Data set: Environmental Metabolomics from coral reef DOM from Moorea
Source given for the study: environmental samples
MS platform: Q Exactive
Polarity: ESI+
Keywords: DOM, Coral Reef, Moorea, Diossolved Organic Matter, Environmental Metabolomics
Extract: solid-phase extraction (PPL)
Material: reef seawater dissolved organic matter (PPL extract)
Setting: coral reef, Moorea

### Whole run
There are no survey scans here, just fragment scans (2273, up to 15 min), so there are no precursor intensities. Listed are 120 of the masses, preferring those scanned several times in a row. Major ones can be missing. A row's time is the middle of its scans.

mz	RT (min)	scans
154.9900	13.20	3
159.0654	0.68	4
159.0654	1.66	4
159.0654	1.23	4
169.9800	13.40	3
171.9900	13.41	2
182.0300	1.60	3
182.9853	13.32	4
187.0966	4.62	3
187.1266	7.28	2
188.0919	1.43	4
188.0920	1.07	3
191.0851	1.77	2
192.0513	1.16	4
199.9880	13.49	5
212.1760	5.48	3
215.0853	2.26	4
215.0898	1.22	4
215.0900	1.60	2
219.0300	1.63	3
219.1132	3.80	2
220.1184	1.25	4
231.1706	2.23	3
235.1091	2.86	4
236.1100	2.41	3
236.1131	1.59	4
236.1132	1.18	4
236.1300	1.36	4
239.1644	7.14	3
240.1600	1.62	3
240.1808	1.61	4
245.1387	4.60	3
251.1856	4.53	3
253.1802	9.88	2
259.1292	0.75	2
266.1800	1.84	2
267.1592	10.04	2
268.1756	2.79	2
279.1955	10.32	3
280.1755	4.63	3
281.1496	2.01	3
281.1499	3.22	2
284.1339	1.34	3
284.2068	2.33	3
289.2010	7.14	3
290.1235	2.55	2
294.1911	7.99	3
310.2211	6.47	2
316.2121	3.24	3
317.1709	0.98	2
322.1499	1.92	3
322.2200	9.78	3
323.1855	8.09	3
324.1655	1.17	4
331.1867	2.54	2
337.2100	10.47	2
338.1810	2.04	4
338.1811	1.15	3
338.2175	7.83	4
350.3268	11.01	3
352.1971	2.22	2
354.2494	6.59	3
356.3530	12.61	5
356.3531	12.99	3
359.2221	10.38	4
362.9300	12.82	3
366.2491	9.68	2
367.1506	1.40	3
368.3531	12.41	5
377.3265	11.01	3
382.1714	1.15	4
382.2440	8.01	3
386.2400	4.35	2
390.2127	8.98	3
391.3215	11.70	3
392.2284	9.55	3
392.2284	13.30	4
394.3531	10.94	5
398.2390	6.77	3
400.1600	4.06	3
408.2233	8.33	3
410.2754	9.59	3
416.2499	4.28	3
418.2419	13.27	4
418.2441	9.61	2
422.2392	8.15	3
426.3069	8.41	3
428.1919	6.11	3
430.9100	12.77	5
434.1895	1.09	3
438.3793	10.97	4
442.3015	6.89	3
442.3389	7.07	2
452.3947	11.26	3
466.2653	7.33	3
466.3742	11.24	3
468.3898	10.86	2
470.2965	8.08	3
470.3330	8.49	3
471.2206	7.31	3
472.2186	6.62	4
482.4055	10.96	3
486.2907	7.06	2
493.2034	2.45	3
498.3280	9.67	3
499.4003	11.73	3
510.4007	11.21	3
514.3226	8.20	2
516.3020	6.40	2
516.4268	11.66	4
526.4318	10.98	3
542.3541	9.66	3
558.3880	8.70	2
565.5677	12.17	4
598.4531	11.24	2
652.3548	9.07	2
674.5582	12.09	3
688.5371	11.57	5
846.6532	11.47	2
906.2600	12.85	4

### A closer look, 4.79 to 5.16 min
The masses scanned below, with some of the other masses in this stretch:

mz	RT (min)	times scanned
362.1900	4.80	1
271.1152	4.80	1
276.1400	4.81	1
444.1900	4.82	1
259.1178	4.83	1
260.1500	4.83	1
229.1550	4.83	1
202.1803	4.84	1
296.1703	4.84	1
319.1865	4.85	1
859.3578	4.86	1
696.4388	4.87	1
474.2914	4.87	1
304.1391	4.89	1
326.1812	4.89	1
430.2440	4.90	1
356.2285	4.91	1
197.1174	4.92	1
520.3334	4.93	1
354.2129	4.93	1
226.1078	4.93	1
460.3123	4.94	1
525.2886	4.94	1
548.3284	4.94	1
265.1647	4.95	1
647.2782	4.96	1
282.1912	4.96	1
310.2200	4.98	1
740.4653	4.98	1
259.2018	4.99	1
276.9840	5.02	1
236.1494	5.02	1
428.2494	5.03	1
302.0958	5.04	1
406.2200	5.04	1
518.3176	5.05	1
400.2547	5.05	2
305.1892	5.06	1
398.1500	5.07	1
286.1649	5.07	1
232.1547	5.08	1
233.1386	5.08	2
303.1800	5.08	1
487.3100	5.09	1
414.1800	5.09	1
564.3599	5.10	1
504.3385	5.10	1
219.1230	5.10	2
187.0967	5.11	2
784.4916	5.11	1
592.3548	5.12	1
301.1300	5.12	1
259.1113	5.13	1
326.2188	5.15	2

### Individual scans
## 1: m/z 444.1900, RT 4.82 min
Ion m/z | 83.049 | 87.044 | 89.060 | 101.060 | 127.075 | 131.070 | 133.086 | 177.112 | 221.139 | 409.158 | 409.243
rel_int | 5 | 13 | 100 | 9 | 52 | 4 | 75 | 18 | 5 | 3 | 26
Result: Low-mass fragments fit 133.086 C6H13O3+, 127.075 C7H11O2+, 101.060 C5H9O2+, 89.060 C4H9O2+, 87.044 C4H7O2+, 83.049 C5H7O+. Commonly read as 133.086 (polyethylene glycol unit), 89.060 (polyethylene glycol unit), though other structures fit. No formula scored well. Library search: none.

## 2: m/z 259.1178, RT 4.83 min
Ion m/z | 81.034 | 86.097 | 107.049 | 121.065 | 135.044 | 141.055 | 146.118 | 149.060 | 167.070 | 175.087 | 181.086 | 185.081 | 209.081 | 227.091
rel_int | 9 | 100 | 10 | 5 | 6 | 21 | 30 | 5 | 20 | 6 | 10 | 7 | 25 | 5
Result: Low-mass fragments fit 167.070 C9H11O3+, 141.055 C7H9O3+, 121.065 C8H9O+, 107.049 C7H7O+, 86.097 C5H12N+, 81.034 C5H5O+. Commonly read as 86.097 (leucine or isoleucine immonium), though other structures fit. No formula scored well. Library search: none.

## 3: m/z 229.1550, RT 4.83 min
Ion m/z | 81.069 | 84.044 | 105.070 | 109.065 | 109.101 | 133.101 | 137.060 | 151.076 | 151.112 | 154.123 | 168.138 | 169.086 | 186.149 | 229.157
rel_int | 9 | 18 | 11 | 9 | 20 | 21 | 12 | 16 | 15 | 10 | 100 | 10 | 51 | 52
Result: Mass differences fit HNCO to 186.149, C2H5NO2 to 154.123. Low-mass fragments fit 169.086 C9H13O3+, 168.138 C10H18NO+, 154.123 C9H16NO+, 151.112 C10H15O+, 133.101 C10H13+, 109.101 C8H13+, 109.065 C7H9O+, 105.070 C8H9+. Tentative formulas, best first: C11H21N2O3+ 0.46. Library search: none.

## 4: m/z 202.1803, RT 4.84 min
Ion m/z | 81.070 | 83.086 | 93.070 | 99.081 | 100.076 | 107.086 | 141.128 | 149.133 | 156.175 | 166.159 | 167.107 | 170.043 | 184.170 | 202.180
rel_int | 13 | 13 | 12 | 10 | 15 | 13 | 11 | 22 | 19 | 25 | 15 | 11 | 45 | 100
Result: Likely formula C11H23NO2 ([M+H]+, ion C11H24NO2+). Estimated probability 0.88.
Fragment ions: 202.180 C11H24NO2+ (precursor); 184.170 C11H22NO+ (H2O lost); 166.159 C11H20N+ (2 H2O lost); 156.175 C10H22N+ (CH2O2 lost); 149.133 C11H17+ (2 H2O + NH3 lost); 141.128 C9H17O+ (C2H7NO lost); 107.086 C8H11+; 100.076 C5H10NO+; 99.081 C6H11O+; 93.070 C7H9+; 83.086 C6H11+; 81.070 C6H9+

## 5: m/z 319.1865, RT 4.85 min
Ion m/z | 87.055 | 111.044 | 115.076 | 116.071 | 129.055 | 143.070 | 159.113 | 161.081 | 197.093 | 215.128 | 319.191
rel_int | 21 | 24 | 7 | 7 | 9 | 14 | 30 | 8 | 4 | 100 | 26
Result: Ion formula probably C14H27N2O6+. Another ion of the same compound would help confirm this. Estimated probability 0.54.
Fragment ions: 215.128 C11H19O4+; 161.081 C7H13O4+; 159.113 C7H15N2O2+; 143.070 C7H11O3+; 129.055 C6H9O3+; 116.071 C5H10NO2+; 115.076 C6H11O2+; 111.044 C6H7O2+; 87.055 C3H7N2O+

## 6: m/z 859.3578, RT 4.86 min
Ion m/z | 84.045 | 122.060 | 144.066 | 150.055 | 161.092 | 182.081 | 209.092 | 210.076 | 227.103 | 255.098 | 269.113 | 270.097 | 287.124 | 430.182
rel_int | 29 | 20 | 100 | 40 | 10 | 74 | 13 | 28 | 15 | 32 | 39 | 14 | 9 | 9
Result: Ion formula probably C36H55N6O18+. Estimated probability 0.65.
Fragment ions: 287.124 C12H19N2O6+; 270.097 C12H16NO6+; 269.113 C12H17N2O5+; 255.098 C11H15N2O5+; 227.103 C10H15N2O4+; 210.076 C10H12NO4+; 209.092 C10H13N2O3+; 182.081 C9H12NO3+; 161.092 C6H13N2O3+; 150.055 C8H8NO2+; 144.066 C6H10NO3+; 122.060 C7H8NO+; 84.045 C4H6NO+

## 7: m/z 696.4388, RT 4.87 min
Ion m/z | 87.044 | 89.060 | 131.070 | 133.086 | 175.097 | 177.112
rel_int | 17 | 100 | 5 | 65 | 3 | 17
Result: Likely HO-PEG15-OH, OCCOCCOCCOCCOCCOCCOCCOCCOCCOCCOCCOCCOCCOCCOCCO (C30H62O16, [M+NH4]+). Estimated probability 0.89. Likely class: Organooxygen compounds.
Structure candidates for C30H62O16 [M+NH4]+, most likely first: HO-PEG15-OH, OCCOCCOCCOCCOCCOCCOCCOCCOCCOCCOCCOCCOCCOCCOCCO (0.89); none of these (0.11)
Fragment ions: 177.112 C8H17O4+; 133.086 C6H13O3+; 131.070 C6H11O3+; 89.060 C4H9O2+; 87.044 C4H7O2+

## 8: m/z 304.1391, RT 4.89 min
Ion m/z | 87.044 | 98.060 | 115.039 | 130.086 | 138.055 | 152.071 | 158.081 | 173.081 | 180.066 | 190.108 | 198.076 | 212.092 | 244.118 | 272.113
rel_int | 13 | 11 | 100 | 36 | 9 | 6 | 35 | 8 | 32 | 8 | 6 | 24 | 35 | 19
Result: Likely formula C13H21NO7 ([M+H]+, ion C13H22NO7+). Estimated probability 0.98. Likely class: Carboxylic acids and derivatives.
Fragment ions: 272.113 C12H18NO6+ (CH4O lost); 244.118 C11H18NO5+ (C2H4O2 lost); 212.092 C10H14NO4+ (C3H8O3 lost); 198.076 C9H12NO4+; 190.108 C8H16NO4+; 173.081 C8H13O4+; 158.081 C7H12NO3+; 152.071 C8H10NO2+; 138.055 C7H8NO2+; 130.086 C6H12NO2+; 115.039 C5H7O3+; 98.060 C5H8NO+; 87.044 C4H7O2+

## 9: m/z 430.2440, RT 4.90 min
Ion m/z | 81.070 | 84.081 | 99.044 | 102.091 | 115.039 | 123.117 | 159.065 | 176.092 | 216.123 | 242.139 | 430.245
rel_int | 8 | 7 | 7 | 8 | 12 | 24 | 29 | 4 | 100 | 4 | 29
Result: Likely COC(=O)CCC(=O)OCCN1C(C)(C)CC(OC(=O)CCC(=O)OC)CC1(C)C (C21H35NO8, [M+H]+). Estimated probability 0.78. Likely class: Carboxylic acids and derivatives.
Structure candidates for C21H35NO8 [M+H]+, most likely first: COC(=O)CCC(=O)OCCN1C(C)(C)CC(OC(=O)CCC(=O)OC)CC1(C)C (0.78); none of these (0.22)
Fragment ions: 430.245 C21H36NO8+ (precursor); 242.139 C12H20NO4+; 216.123 C10H18NO4+; 159.065 C7H11O4+; 123.117 C9H15+; 115.039 C5H7O3+; 102.091 C5H12NO+; 99.044 C5H7O2+; 84.081 C5H10N+ tetrahydropyridinium (piperidine type); 81.070 C6H9+

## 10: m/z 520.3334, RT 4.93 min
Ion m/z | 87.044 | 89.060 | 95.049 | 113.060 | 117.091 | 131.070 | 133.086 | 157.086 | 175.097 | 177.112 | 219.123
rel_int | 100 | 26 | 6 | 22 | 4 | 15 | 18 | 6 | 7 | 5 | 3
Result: Likely undecaethylene glycol, OCCOCCOCCOCCOCCOCCOCCOCCOCCOCCOCCO (C22H46O12, [M+NH4]+). Estimated probability 0.71. Likely class: Organooxygen compounds.
Structure candidates for C22H46O12 [M+NH4]+, most likely first: undecaethylene glycol, OCCOCCOCCOCCOCCOCCOCCOCCOCCOCCOCCO (0.71); none of these (0.29)
Fragment ions: 177.112 C8H17O4+; 175.097 C8H15O4+; 157.086 C8H13O3+; 133.086 C6H13O3+; 131.070 C6H11O3+; 117.091 C6H13O2+; 113.060 C6H9O2+; 95.049 C6H7O+; 89.060 C4H9O2+; 87.044 C4H7O2+

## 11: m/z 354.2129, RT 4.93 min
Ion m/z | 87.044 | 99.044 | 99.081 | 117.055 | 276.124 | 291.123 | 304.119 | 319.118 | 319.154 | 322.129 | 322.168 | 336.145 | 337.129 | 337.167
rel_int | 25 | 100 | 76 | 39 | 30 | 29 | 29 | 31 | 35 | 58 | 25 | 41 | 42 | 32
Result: Low-mass fragments fit 117.055 C5H9O3+, 99.081 C6H11O+, 99.044 C5H7O2+, 87.044 C4H7O2+. No formula scored well. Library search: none.

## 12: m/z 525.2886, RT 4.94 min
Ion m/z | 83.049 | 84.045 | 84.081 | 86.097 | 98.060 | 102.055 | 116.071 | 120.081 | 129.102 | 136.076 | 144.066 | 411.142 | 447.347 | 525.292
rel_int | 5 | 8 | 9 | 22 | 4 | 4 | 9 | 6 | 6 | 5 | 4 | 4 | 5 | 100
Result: Appears at about the same time as scan 10, and together they fit one molecule, C22H46O12, as [M+NH4]+ there and [M+Na]+ here. From this scan alone: Tentative formulas, best first: C30H42N2O4P+ 0.60. The first would be C30H41N2O4P as [M+H]+. Assuming C30H42N2O4P+: assigned ions: 136.076 C8H10NO+, 129.102 C6H13N2O+, 120.081 C8H10N+, 98.060 C5H8NO+, 86.097 C5H12N+, 84.081 C5H10N+, 84.045 C4H6NO+, 83.049 C5H7O+. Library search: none.

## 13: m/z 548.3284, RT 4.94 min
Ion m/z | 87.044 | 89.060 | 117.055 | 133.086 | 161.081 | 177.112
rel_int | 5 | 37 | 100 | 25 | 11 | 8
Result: Likely COC(=O)COCCOCCOCCOCCOCCOCCOCCOCCOCCOCCO (C23H46O13, [M+NH4]+). Estimated probability 0.73. Likely class: Carboxylic acids and derivatives.
Structure candidates for C23H46O13 [M+NH4]+, most likely first: COC(=O)COCCOCCOCCOCCOCCOCCOCCOCCOCCOCCO (0.73); O=C(O)CCOCCOCCOCCOCCOCCOCCOCCOCCOCCOCCO (0.04); none of these (0.23)
Fragment ions: 177.112 C8H17O4+; 161.081 C7H13O4+; 133.086 C6H13O3+; 117.055 C5H9O3+; 89.060 C4H9O2+; 87.044 C4H7O2+

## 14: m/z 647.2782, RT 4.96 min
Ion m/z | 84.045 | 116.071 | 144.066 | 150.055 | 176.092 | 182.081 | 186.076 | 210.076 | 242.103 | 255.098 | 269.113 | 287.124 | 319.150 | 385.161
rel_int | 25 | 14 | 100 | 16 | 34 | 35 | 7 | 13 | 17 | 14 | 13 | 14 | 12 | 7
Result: Tentative formulas, best first: C27H43N4O14+ 0.69. The first would be C27H42N4O14 as [M+H]+. Assuming C27H43N4O14+: peaks explained: 385.161 C17H25N2O8+, 319.150 C13H23N2O7+, 287.124 C12H19N2O6+, 269.113 C12H17N2O5+, 255.098 C11H15N2O5+, 242.103 C11H16NO5+, 210.076 C10H12NO4+, 186.076 C8H12NO4+, 182.081 C9H12NO3+, 176.092 C7H14NO4+, 150.055 C8H8NO2+, 144.066 C6H10NO3+, 116.071 C5H10NO2+, 84.045 C4H6NO+. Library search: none.

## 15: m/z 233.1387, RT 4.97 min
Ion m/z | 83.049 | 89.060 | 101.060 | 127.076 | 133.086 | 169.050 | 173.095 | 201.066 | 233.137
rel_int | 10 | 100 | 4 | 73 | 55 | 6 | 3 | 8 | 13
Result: Likely formula C11H20O5 ([M+H]+, ion C11H21O5+). Estimated probability 0.88.
Fragment ions: 233.137 C11H21O5+ (precursor); 133.086 C6H13O3+; 127.076 C7H11O2+; 89.060 C4H9O2+; 83.049 C5H7O+

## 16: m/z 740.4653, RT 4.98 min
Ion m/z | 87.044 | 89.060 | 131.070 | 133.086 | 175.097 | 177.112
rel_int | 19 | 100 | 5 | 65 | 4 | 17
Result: Likely HO-PEG16-OH, OCCOCCOCCOCCOCCOCCOCCOCCOCCOCCOCCOCCOCCOCCOCCOCCO (C32H66O17, [M+NH4]+). Estimated probability 0.84. Likely class: Organooxygen compounds.
Structure candidates for C32H66O17 [M+NH4]+, most likely first: HO-PEG16-OH, OCCOCCOCCOCCOCCOCCOCCOCCOCCOCCOCCOCCOCCOCCOCCOCCO (0.84); none of these (0.16)
Fragment ions: 177.112 C8H17O4+; 133.086 C6H13O3+; 131.070 C6H11O3+; 89.060 C4H9O2+; 87.044 C4H7O2+

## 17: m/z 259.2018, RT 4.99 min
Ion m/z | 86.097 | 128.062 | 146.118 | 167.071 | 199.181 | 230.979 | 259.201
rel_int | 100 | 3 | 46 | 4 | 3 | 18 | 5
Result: [M+H]+ of C13H26N2O3; a weak lead is Leu-leu-ome, COC(=O)C(CC(C)C)NC(=O)C(N)CC(C)C or something close to it. Estimated probability 0.51. Likely class: Carboxylic acids and derivatives.
Fragment ions: 259.201 C13H27N2O3+ (precursor); 146.118 C7H16NO2+; 86.097 C5H12N+

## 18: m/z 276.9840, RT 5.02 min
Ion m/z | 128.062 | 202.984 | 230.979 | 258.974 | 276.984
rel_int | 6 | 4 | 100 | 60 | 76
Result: Likely inorganic or metal-containing ion. Estimated probability 0.80.

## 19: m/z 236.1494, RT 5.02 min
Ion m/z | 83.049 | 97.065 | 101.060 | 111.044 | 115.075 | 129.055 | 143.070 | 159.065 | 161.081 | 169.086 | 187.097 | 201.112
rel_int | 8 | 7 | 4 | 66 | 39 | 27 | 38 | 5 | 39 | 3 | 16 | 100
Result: The ion is C10H22NO5+. Estimated probability 1.00.
Fragment ions: 201.112 C10H17O4+ (H2O + NH3 lost); 187.097 C9H15O4+; 161.081 C7H13O4+ (C3H9NO lost); 159.065 C7H11O4+; 143.070 C7H11O3+; 129.055 C6H9O3+; 115.075 C6H11O2+; 111.044 C6H7O2+; 101.060 C5H9O2+; 97.065 C6H9O+; 83.049 C5H7O+

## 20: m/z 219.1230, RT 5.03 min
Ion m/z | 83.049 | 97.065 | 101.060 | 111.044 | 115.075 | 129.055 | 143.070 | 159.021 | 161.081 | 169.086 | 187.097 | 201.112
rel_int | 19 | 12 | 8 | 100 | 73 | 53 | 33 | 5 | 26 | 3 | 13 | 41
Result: Likely formula C10H18O5 ([M+H]+, ion C10H19O5+). Estimated probability 0.99.
Structure candidates for C10H18O5 [M+H]+, most likely first: 6-O-(3-hydroxypropyl) 1-O-methyl hexanedioate, COC(=O)CCCCC(=O)OCCCO (0.13); 7-(3-hydroxypropoxy)-7-oxoheptanoic acid, O=C(O)CCCCCC(=O)OCCCO (in silico) (0.10); 7-(2-methoxyethoxy)-7-oxoheptanoic acid, COCCOC(=O)CCCCCC(=O)O (0.04); none of these (0.73)
Fragment ions: 201.112 C10H17O4+ (H2O lost); 187.097 C9H15O4+ (CH4O lost); 161.081 C7H13O4+ (C3H6O lost); 143.070 C7H11O3+ (C3H8O2 lost); 129.055 C6H9O3+ (C4H10O2 lost); 115.075 C6H11O2+; 111.044 C6H7O2+; 101.060 C5H9O2+; 97.065 C6H9O+; 83.049 C5H7O+

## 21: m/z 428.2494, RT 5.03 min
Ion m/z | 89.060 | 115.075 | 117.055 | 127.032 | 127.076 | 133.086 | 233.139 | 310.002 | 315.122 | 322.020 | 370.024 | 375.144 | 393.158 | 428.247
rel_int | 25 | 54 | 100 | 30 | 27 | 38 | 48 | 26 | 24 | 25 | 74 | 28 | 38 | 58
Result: Ion formula probably C18H38NO10+. A better scan would help confirm this. Some main peaks are unassigned, so the spectrum may be mixed.

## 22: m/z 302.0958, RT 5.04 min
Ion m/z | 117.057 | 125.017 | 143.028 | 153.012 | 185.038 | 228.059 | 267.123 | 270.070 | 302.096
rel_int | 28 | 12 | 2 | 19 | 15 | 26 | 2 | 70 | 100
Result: Likely formula C15H15N3O2S ([M+H]+, ion C15H16N3O2S+). Estimated probability 0.96.
Fragment ions: 302.096 C15H16N3O2S+ (precursor); 270.070 C14H12N3OS+ (CH4O lost); 228.059 C12H10N3S+ (C3H6O2 lost); 185.038 C7H9N2O2S+; 153.012 C6H5N2OS+; 125.017 C5H5N2S+; 117.057 C8H7N+•

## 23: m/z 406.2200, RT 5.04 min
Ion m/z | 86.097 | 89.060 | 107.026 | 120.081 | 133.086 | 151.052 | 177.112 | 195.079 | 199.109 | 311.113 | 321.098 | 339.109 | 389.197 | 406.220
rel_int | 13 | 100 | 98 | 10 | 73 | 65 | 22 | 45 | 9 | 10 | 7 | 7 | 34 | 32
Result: [M+NH4]+ of C16H33ClO8; best candidate, uncertain: OCCOCCOCCOCCOCCOCCOCCOCCCl. Estimated probability 0.65. Likely class: Organooxygen compounds.
Structure candidates for C16H33ClO8 [M+NH4]+, most likely first: OCCOCCOCCOCCOCCOCCOCCOCCCl (0.65); none of these (0.35)
Fragment ions: 406.220 C16H37ClNO8+ (precursor); 195.079 C8H16ClO3+; 177.112 C8H17O4+; 151.052 C6H12ClO2+; 133.086 C6H13O3+; 107.026 C4H8ClO+; 89.060 C4H9O2+

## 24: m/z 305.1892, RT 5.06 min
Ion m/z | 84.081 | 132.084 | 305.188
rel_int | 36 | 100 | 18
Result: Low-mass fragments fit 84.081 C5H10N+. Commonly read as 84.081 (lysine or pipecolate immonium), though other structures fit. Tentative formulas, best first: C14H29N2O3S+ 0.09. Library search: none.

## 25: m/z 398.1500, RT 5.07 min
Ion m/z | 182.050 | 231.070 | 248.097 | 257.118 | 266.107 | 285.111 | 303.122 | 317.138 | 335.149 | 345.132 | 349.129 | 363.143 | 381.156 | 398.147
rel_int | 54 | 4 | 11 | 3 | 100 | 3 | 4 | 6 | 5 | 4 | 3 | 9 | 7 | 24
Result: [M+H]+ of C16H23N5O5S; a weak lead is 2-Methylthioribosyl-trans-zeatin, CSc1nc(NCC=C(C)CO)c2ncn(C3OC(CO)C(O)C3O)c2n1 or something close to it. Estimated probability 0.51.
Structure candidates for C16H23N5O5S [M+H]+, most likely first: 2-Methylthioribosyl-trans-zeatin, CSc1nc(NCC=C(C)CO)c2ncn(C3OC(CO)C(O)C3O)c2n1 (0.27); none of these (0.73)
Fragment ions: 398.147 C16H24N5O5S+ (precursor); 266.107 C11H16N5OS+; 248.097 C11H14N5S+; 182.050 C6H8N5S+

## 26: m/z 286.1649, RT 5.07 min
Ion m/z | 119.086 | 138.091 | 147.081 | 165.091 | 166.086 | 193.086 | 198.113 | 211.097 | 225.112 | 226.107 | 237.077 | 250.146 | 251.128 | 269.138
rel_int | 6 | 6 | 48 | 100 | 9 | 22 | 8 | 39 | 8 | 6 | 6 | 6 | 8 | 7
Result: The ion is C14H24NO5+. Estimated probability 1.00.
Fragment ions: 269.138 C14H21O5+ (NH3 lost); 251.128 C14H19O4+ (H2O + NH3 lost); 226.107 C11H16NO4+ (C3H8O lost); 225.112 C12H17O4+ (C2H7NO lost); 211.097 C11H15O4+ (C3H9NO lost); 198.113 C10H16NO3+ (C4H8O2 lost); 193.086 C11H13O3+; 166.086 C9H12NO2+; 165.091 C10H13O2+; 147.081 C10H11O+; 119.086 C9H11+

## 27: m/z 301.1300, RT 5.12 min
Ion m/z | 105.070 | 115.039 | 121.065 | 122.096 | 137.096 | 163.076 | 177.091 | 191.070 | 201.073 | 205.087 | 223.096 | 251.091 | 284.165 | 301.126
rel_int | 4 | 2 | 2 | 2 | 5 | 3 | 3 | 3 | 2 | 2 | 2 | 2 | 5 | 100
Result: Low-mass fragments fit 137.096 C9H13O+, 122.096 C8H12N+, 121.065 C8H9O+, 115.039 C5H7O3+, 105.070 C8H9+. No formula scored well. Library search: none.

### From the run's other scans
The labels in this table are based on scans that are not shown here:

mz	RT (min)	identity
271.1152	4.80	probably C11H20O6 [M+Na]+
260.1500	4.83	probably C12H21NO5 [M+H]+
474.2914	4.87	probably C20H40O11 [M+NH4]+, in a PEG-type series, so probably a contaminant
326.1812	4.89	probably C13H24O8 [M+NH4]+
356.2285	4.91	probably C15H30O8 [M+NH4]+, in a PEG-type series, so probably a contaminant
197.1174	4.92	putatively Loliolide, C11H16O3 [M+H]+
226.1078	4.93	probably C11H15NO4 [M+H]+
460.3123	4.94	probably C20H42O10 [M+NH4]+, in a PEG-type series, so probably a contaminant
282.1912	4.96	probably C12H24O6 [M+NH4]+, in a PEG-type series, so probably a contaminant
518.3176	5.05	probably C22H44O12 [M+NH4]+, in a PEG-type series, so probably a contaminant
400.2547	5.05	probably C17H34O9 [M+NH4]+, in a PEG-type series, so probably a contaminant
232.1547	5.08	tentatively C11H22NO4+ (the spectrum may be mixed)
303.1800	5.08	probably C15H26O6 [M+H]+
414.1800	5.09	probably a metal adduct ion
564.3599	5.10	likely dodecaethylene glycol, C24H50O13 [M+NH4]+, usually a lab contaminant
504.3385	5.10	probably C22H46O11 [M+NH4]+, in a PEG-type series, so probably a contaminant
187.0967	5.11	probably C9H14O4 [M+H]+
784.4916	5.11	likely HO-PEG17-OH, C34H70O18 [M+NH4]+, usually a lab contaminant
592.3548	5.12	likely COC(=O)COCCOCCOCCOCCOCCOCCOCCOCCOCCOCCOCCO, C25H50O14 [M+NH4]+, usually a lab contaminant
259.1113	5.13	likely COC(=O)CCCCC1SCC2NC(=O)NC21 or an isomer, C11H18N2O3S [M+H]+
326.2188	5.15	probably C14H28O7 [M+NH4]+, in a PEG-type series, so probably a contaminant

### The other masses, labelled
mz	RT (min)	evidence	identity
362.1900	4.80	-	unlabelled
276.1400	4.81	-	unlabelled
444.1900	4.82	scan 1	unlabelled
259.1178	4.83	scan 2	unlabelled
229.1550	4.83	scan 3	unlabelled
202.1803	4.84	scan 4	probably C11H23NO2 [M+H]+
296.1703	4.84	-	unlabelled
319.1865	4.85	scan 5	tentatively C14H27N2O6+
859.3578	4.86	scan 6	tentatively C36H55N6O18+
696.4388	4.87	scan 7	likely HO-PEG15-OH, C30H62O16 [M+NH4]+, usually a lab contaminant
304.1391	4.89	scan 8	probably C13H21NO7 [M+H]+
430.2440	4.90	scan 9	likely COC(=O)CCC(=O)OCCN1C(C)(C)CC(OC(=O)CCC(=O)OC)CC1(C)C, C21H35NO8 [M+H]+, usually a lab contaminant
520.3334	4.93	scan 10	likely undecaethylene glycol, C22H46O12 [M+NH4]+, usually a lab contaminant
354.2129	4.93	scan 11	unlabelled
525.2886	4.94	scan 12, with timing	probably [M+Na]+ of the molecule that gives 520.3334 (likely undecaethylene glycol), usually a lab contaminant
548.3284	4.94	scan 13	likely COC(=O)COCCOCCOCCOCCOCCOCCOCCOCCOCCOCCO, C23H46O13 [M+NH4]+, usually a lab contaminant
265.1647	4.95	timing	probably [M+H]+ of the molecule that gives 282.1912 (C12H24O6), in a PEG-type series, so probably a contaminant
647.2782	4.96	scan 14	unlabelled
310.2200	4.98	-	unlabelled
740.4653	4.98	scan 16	likely HO-PEG16-OH, C32H66O17 [M+NH4]+, usually a lab contaminant
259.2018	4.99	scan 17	tentatively Leu-leu-ome or an isomer, C13H26N2O3 [M+H]+
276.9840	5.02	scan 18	probably an inorganic or metal-containing ion
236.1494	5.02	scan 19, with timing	probably [M+NH4]+ of the molecule that gives 219.1230 (C10H18O5)
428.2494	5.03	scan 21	tentatively C18H38NO10+ (the spectrum may be mixed)
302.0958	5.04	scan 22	probably C15H15N3O2S [M+H]+
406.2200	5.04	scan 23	tentatively OCCOCCOCCOCCOCCOCCOCCOCCCl, C16H33ClO8 [M+NH4]+, usually a lab contaminant
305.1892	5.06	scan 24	unlabelled
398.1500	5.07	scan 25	tentatively 2-Methylthioribosyl-trans-zeatin or an isomer, C16H23N5O5S [M+H]+
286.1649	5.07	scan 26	C14H24NO5+
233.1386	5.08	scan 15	probably C11H20O5 [M+H]+
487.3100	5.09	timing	probably [M+H]+ of the molecule that gives 504.3385 (C22H46O11), in a PEG-type series, so probably a contaminant
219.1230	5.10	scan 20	probably C10H18O5 [M+H]+
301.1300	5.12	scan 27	unlabelled

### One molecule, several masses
- At 4.93 min, 2 masses probably come from one molecule, likely undecaethylene glycol (C22H46O12), usually a lab contaminant: 520.3334 [M+NH4]+ and 525.2886 [M+Na]+.
- At 4.96 min, 2 masses probably come from one molecule, C12H24O6, in a PEG-type series, so probably a contaminant: 282.1912 [M+NH4]+ and 265.1647 [M+H]+.
- At 5.10 min, 2 masses probably come from one molecule, C22H46O11, in a PEG-type series, so probably a contaminant: 504.3385 [M+NH4]+ and 487.3100 [M+H]+.
- At 5.10 min, 2 masses probably come from one molecule, C10H18O5: 219.1230 [M+H]+ and 236.1494 [M+NH4]+.